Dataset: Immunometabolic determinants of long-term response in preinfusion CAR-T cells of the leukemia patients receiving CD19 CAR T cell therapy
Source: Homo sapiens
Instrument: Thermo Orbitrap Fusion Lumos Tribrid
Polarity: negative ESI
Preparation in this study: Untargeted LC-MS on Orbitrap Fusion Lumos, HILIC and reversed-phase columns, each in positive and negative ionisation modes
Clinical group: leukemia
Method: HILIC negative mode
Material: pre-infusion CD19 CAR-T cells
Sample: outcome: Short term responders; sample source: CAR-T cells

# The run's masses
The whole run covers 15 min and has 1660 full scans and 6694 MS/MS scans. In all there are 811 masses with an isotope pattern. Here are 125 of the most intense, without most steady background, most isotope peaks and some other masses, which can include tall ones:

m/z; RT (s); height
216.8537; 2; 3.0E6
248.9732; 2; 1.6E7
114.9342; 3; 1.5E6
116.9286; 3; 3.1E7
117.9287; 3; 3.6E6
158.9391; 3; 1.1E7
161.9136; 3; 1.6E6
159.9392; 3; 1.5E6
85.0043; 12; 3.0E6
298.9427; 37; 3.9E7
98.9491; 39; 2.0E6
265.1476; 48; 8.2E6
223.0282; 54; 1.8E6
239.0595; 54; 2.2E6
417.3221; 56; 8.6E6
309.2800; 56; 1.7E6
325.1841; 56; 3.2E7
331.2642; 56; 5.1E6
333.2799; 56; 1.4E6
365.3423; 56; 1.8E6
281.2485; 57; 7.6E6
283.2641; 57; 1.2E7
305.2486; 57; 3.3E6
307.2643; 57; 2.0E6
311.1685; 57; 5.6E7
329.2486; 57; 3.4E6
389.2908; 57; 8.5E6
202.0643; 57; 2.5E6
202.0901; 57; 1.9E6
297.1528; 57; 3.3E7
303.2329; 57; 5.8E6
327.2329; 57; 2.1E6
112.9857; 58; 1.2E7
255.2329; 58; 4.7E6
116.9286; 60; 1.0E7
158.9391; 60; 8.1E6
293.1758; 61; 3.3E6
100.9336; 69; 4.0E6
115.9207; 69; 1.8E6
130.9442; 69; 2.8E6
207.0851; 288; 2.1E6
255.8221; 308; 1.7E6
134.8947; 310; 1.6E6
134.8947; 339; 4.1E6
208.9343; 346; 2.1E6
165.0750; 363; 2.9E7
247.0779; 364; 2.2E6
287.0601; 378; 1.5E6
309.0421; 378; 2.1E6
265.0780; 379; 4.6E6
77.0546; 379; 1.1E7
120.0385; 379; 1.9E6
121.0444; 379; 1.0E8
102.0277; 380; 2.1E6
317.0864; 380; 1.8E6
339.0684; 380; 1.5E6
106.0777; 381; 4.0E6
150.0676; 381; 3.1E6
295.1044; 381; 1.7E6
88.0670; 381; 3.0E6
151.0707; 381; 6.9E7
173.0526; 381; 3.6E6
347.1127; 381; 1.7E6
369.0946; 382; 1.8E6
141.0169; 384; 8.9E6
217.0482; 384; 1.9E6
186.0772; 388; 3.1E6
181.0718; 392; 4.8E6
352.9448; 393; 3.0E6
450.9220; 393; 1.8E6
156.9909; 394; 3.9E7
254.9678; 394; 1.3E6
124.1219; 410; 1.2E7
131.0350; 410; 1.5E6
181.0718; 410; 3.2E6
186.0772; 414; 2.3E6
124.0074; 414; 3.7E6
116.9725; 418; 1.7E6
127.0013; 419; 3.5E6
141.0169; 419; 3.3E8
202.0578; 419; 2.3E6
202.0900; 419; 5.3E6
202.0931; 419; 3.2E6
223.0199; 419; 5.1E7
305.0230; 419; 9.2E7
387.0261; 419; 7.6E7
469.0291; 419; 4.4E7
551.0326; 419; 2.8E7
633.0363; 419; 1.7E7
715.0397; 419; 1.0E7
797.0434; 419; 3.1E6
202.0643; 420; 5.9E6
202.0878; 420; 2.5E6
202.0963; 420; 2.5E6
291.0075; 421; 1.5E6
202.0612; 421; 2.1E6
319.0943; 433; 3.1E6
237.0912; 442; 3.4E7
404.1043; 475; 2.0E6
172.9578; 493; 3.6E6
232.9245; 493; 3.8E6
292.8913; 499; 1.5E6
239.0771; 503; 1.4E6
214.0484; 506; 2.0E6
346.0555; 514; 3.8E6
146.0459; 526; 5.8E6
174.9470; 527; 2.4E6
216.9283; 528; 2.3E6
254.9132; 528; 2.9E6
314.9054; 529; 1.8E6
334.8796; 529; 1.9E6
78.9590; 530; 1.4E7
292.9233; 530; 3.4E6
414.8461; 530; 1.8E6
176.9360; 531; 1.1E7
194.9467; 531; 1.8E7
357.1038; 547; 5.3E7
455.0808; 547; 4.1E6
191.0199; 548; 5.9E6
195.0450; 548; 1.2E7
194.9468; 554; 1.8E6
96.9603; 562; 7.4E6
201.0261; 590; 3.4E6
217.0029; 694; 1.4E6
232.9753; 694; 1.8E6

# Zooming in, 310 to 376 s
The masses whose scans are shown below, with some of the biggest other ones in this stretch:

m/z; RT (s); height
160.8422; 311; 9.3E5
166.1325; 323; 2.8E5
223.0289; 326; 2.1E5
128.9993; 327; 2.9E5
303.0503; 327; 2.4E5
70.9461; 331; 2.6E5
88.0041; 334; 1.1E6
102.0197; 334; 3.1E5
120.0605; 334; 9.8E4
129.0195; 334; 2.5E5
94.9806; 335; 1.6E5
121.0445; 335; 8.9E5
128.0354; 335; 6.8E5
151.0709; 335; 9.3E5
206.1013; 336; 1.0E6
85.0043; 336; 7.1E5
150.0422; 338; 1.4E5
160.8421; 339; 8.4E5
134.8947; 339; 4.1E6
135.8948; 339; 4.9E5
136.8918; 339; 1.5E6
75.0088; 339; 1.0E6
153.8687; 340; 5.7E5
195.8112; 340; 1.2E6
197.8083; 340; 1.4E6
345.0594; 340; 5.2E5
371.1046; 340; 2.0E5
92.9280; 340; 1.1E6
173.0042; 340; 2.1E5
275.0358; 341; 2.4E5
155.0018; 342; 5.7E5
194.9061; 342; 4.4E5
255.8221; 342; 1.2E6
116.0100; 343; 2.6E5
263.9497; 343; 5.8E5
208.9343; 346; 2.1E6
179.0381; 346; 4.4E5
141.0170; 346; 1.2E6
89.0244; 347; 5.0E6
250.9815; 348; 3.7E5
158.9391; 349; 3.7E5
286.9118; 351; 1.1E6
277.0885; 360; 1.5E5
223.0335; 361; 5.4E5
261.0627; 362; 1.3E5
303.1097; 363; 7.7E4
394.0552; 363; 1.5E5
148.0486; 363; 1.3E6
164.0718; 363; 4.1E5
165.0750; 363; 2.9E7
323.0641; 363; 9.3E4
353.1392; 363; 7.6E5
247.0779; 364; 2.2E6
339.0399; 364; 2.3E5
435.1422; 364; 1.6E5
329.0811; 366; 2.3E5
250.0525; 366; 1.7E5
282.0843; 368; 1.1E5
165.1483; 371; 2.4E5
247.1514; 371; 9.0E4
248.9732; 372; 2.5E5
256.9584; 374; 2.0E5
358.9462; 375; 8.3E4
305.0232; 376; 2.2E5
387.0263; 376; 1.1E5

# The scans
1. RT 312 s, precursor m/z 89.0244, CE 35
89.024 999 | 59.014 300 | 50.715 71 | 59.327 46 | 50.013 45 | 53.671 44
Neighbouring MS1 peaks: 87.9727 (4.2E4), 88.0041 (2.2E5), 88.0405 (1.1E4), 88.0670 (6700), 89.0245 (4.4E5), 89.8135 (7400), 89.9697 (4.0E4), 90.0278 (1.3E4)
Losses from the precursor: CH2O to 59.014. Ion C3H5O3-, likely [M-H]- of C3H6O3; structure open. Estimated probability 0.88.
Structure candidates for C3H6O3 [M-H]-, most likely first:
- 3-hydroxypropionic acid, O=C(O)CCO: 8%
- Methoxyacetic acid, COCC(=O)O: 7%
- 3-(hydroxymethyl)oxiran-2-ol, OCC1OC1O: 5%
- oxetane-2,2-diol, OC1(O)CCO1: 3%
- cyclopropane-1,1,2-triol, OC1CC1(O)O: 3%
- none of these: 74%

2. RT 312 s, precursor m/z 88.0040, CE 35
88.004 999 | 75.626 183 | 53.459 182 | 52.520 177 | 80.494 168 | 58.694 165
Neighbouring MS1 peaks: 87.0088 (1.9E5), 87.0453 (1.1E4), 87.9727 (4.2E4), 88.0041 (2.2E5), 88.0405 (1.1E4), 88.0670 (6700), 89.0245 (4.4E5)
Composition C2H2NO3-; not identified further. A better scan would help confirm this.

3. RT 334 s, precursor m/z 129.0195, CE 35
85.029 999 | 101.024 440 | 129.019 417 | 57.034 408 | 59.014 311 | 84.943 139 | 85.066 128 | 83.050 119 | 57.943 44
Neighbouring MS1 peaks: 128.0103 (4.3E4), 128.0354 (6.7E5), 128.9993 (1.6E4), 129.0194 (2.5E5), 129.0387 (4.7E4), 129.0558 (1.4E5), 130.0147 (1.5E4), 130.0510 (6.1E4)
Losses from the precursor: CO to 101.024, CO2 to 85.029. Tentatively Acetylpyruvic acid, CC(=O)CC(=O)C(=O)O (C5H6O4, [M-H]-). Estimated probability 0.52. Likely class: Keto acids and derivatives. The spectrum may be mixed.
Structure candidates for C5H6O4 [M-H]-, most likely first:
- Acetylpyruvic acid, CC(=O)CC(=O)C(=O)O: 52%
- 2,5-dioxopentanoic acid, O=CCCC(=O)C(=O)O: 6%
- 2-methyl-3,4-dioxobutanoic acid, CC(C(=O)O)C(=O)C=O: 4%
- none of these: 38%

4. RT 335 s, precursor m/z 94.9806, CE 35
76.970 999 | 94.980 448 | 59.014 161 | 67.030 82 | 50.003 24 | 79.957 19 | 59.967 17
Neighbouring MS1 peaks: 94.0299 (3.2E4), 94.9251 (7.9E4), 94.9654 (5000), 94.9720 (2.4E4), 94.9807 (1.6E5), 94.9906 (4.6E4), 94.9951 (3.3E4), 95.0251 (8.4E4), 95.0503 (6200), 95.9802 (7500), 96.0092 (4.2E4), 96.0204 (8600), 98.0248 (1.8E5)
Reads as inorganic or metal-containing ion. Estimated probability 0.80. The spectrum may be mixed.

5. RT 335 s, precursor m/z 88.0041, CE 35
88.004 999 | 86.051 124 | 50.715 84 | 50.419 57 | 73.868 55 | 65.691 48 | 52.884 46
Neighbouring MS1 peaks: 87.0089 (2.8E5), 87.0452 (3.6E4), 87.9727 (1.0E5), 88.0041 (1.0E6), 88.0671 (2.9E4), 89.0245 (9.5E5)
Composition C2H2NO3-; not identified further. A better scan would help confirm this.

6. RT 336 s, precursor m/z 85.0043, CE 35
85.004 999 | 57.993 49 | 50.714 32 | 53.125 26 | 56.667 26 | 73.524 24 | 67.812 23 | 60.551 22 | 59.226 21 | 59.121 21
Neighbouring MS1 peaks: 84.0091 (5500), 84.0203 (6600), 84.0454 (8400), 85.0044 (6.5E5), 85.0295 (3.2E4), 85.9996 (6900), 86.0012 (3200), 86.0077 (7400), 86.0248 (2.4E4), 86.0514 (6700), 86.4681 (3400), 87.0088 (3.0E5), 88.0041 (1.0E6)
Losses from the precursor: HCN to 57.993. Composition C2HN2O2-; not identified further. A better scan would help confirm this.

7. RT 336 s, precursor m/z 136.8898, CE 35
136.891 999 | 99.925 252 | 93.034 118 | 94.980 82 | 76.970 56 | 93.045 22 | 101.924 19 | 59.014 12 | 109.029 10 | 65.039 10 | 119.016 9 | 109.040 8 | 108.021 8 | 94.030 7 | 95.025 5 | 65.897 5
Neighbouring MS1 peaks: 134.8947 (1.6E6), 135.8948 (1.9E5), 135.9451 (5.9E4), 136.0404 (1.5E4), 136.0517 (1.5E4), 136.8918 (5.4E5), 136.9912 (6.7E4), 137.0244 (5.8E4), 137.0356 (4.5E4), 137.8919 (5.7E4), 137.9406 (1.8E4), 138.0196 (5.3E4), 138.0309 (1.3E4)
Reads as inorganic or metal-containing ion. Estimated probability 0.80.

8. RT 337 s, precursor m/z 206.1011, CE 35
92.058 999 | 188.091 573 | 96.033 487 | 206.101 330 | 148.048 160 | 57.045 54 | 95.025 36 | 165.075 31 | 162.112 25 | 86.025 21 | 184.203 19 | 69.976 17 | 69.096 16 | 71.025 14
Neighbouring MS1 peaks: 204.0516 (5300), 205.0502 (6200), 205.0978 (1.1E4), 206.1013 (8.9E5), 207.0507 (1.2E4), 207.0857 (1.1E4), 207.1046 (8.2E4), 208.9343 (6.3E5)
Losses from the precursor: H2O to 188.091. Small ions: 57.045 C2H5N2-. No formula scored well. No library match.

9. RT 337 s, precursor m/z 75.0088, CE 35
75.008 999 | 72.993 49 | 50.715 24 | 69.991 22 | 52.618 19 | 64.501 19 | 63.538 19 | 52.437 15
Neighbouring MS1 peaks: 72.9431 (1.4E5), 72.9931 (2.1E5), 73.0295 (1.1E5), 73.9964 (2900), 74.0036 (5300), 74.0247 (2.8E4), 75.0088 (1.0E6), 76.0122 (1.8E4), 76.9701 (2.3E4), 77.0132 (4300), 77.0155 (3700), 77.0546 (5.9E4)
Composition C2H3O3-; not identified further. A better scan would help confirm this.

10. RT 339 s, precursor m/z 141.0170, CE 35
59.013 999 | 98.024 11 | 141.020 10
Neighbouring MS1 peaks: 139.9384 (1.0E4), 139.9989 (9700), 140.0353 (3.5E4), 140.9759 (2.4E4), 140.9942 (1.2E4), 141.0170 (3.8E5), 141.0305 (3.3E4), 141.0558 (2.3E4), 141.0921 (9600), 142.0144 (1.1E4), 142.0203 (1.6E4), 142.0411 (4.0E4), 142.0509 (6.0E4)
Ion C4H6NaO4-, likely [M+Na-2H]- of C4H8O4; structure open. Another ion of the same compound would help confirm this. Estimated probability 0.83.

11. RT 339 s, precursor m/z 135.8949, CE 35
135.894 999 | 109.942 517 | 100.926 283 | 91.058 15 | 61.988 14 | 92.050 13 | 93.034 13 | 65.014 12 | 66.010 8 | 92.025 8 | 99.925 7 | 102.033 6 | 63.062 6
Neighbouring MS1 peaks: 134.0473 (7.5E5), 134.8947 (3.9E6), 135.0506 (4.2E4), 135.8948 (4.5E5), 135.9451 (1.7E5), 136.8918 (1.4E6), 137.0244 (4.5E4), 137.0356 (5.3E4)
Reads as inorganic or metal-containing ion. Estimated probability 0.80.

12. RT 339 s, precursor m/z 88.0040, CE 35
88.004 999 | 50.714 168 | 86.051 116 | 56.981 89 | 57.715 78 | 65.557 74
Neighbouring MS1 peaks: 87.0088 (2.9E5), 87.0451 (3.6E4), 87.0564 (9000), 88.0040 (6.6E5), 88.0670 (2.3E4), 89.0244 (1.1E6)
Composition C2H2NO3-; not identified further. A better scan would help confirm this.

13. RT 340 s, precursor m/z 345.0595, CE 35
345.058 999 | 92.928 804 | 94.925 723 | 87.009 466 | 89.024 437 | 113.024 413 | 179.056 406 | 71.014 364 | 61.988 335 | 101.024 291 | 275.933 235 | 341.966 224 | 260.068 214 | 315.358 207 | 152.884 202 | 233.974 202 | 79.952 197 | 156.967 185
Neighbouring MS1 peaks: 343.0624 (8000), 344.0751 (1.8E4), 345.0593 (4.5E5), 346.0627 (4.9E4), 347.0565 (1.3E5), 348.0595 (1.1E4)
Small ions: 113.024 C5H5O3-, 101.024 C4H5O3-, 89.024 C3H5O3-, 87.009 C3H3O3-, 71.014 C3H3O2-. No formula scored well. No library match.

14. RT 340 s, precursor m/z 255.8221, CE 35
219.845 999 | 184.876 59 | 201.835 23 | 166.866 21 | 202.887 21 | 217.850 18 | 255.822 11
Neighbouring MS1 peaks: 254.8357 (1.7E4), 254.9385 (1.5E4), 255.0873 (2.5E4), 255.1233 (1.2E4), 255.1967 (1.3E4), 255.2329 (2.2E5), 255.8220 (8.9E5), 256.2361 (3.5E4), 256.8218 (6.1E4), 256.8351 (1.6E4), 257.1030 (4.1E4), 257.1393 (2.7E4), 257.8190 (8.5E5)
Reads as inorganic or metal-containing ion. Estimated probability 0.80.

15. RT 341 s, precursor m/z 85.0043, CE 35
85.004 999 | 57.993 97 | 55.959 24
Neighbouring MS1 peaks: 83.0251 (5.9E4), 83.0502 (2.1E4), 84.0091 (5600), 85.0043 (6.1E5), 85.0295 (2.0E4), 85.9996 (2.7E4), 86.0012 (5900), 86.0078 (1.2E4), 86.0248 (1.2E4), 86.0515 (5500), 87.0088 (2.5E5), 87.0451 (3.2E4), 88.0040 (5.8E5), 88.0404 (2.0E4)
Losses from the precursor: HCN to 57.993. Ion C2HN2O2-, likely [M-H]- of C2H2N2O2; structure open. A better scan would help confirm this. Estimated probability 0.93.
Structure candidates for C2H2N2O2 [M-H]-, most likely first:
- 1,2,5-oxadiazol-3-one, Oc1cnon1 (in silico): 5%
- 1-cyano-N-hydroxyformamide, N#CC(=O)NO: 5%
- 1,2,4-oxadiazol-3-one, O=c1nco[nH]1: 3%
- none of these: 87%

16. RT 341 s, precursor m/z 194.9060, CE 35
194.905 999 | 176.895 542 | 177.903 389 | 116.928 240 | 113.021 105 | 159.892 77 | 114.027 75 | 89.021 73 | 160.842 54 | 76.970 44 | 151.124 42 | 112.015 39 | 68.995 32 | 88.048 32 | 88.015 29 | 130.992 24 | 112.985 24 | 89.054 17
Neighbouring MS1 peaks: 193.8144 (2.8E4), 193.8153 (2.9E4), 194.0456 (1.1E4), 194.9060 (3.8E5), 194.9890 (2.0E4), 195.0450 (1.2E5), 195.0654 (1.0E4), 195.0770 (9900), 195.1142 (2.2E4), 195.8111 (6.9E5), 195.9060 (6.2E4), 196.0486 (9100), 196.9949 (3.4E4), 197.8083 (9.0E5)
Reads as metal adduct ion. Estimated probability 0.85.

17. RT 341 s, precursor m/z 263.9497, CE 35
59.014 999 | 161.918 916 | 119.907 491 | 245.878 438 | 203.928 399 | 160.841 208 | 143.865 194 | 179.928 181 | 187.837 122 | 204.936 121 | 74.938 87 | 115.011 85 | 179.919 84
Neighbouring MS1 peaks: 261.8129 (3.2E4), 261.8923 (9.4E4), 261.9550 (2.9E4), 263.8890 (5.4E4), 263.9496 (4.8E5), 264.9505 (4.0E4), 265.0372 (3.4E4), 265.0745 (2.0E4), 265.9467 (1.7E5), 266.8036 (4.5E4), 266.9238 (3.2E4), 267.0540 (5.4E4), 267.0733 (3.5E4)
Reads as inorganic or metal-containing ion. Estimated probability 0.80.

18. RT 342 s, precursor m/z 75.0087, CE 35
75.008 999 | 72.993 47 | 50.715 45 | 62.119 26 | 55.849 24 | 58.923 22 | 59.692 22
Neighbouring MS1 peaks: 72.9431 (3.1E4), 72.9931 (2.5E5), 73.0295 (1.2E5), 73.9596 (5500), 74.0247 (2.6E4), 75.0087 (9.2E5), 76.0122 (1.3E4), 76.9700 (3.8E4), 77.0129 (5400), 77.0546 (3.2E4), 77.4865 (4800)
Tentative composition C2H3O3-.

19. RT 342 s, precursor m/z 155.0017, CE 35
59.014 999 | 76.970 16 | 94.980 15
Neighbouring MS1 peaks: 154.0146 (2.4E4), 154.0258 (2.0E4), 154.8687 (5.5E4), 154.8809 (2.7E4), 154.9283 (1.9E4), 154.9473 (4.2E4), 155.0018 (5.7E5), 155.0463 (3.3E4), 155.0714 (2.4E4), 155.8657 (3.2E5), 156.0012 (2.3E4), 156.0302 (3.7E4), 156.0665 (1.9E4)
Tentative composition C3H7O5S-. This spectrum alone may not be enough to confirm it. Estimated probability 0.84.
Structure candidates for C3H8O5S [M-H]-, most likely first:
- LLQ, O=S(=O)(O)CC(O)CO: 45%
- 2,2-dihydroxypropane-1-sulfonic acid, CC(O)(O)CS(=O)(=O)O: 3%
- none of these: 52%

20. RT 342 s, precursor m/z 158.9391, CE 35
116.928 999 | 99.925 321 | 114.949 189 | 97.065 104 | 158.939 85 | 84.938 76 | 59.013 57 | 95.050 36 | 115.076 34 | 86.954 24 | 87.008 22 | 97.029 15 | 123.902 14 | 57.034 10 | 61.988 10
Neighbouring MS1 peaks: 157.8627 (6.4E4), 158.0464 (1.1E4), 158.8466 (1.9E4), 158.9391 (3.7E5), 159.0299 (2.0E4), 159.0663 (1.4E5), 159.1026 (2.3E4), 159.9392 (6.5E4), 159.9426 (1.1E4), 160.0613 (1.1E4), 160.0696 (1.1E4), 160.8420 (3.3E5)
Reads as inorganic or metal-containing ion. Estimated probability 0.80.

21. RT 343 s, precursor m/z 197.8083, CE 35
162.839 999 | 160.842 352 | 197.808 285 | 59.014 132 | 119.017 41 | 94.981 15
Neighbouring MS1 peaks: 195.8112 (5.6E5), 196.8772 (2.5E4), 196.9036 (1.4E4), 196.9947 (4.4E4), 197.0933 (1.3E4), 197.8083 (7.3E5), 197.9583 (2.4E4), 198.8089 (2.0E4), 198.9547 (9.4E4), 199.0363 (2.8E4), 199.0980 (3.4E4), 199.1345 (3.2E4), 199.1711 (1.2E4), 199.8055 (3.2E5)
Reads as inorganic or metal-containing ion. Estimated probability 0.80.

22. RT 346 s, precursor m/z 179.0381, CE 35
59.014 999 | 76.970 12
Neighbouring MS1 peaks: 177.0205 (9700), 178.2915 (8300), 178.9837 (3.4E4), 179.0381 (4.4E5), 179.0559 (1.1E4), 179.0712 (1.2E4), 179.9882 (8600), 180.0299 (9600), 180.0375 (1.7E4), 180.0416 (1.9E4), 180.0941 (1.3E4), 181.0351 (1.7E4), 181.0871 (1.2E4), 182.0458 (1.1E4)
Tentative composition C6H11O4S-. Estimated probability 0.54.

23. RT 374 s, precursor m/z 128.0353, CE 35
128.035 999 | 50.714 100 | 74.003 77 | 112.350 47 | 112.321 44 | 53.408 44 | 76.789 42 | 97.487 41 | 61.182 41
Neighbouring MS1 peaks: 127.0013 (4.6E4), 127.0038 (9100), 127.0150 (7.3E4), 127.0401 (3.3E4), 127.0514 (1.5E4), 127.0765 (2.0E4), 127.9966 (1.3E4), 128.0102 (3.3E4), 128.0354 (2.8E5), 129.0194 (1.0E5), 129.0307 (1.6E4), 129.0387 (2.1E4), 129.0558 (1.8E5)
Losses from the precursor: 3 H2O to 74.003. Composition C5H6NO3-; not identified further. A better scan would help confirm this.

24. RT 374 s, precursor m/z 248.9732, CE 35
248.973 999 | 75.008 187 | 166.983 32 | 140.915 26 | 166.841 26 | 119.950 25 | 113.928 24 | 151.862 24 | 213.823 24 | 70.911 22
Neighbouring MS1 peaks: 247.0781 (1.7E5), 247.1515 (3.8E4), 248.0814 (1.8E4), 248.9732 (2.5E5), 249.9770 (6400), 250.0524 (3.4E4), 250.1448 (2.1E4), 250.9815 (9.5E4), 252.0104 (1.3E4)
Reads as inorganic or metal-containing ion. Estimated probability 0.65.

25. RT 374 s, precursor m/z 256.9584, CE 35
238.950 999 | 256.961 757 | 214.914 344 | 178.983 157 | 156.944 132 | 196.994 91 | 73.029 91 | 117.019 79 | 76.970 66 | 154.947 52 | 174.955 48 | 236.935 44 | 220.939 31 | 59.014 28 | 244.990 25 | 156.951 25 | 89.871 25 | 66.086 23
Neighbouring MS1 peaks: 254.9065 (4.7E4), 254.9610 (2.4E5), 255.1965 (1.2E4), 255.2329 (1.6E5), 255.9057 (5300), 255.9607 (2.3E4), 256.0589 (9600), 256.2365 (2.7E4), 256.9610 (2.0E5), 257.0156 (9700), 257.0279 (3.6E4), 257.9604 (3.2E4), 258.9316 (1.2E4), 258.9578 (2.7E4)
Reads as inorganic or metal-containing ion. Estimated probability 0.80.

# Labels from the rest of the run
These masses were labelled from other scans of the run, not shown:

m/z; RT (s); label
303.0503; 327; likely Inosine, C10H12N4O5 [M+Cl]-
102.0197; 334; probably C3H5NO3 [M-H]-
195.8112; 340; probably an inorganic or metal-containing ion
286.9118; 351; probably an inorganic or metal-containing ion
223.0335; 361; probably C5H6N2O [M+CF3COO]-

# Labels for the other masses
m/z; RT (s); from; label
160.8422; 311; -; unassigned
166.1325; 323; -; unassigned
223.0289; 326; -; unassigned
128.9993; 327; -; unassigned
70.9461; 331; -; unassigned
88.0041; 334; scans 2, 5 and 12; probably C2H2NO3-
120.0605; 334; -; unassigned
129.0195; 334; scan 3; tentatively Acetylpyruvic acid, C5H6O4 [M-H]- (the spectrum may be mixed)
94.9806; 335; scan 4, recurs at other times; probably an inorganic or metal-containing ion (perhaps background, or a peak's tail)
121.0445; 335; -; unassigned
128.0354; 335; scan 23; probably C5H6NO3-
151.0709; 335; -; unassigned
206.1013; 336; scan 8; unassigned
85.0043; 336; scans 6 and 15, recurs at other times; probably C2H2N2O2 [M-H]- (perhaps background, or a peak's tail)
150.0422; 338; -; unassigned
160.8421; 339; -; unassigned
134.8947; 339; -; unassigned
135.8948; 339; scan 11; probably an inorganic or metal-containing ion
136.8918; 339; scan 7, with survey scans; probably an isotope peak of 134.8947
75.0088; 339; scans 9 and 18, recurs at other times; probably C2H3O3- (perhaps background, or a peak's tail)
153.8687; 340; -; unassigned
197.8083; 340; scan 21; probably an inorganic or metal-containing ion
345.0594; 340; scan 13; unassigned
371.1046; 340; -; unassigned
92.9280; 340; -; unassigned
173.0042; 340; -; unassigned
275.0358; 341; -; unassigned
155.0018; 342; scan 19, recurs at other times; tentatively C3H7O5S- (perhaps background, or a peak's tail)
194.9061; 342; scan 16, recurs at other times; probably a metal adduct ion (perhaps background, or a peak's tail)
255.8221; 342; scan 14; probably an inorganic or metal-containing ion
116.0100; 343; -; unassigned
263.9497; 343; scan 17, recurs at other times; probably an inorganic or metal-containing ion (perhaps background, or a peak's tail)
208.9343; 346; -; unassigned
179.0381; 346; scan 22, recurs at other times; tentatively C6H11O4S- (perhaps background, or a peak's tail)
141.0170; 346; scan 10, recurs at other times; probably C4H8O4 [M+Na-2H]- (perhaps background, or a peak's tail)
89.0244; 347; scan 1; probably C3H6O3 [M-H]-
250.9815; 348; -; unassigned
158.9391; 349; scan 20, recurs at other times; probably an inorganic or metal-containing ion (perhaps background, or a peak's tail)
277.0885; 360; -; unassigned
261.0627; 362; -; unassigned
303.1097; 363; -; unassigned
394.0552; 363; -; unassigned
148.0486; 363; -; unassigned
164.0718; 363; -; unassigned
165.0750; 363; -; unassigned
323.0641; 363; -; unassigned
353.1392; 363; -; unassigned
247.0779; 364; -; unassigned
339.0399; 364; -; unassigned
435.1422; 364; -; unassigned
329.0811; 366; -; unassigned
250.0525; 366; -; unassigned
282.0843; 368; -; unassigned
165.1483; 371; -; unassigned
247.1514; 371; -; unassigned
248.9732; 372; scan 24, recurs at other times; probably an inorganic or metal-containing ion (perhaps background, or a peak's tail)
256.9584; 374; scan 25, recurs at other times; probably an inorganic or metal-containing ion (perhaps background, or a peak's tail)
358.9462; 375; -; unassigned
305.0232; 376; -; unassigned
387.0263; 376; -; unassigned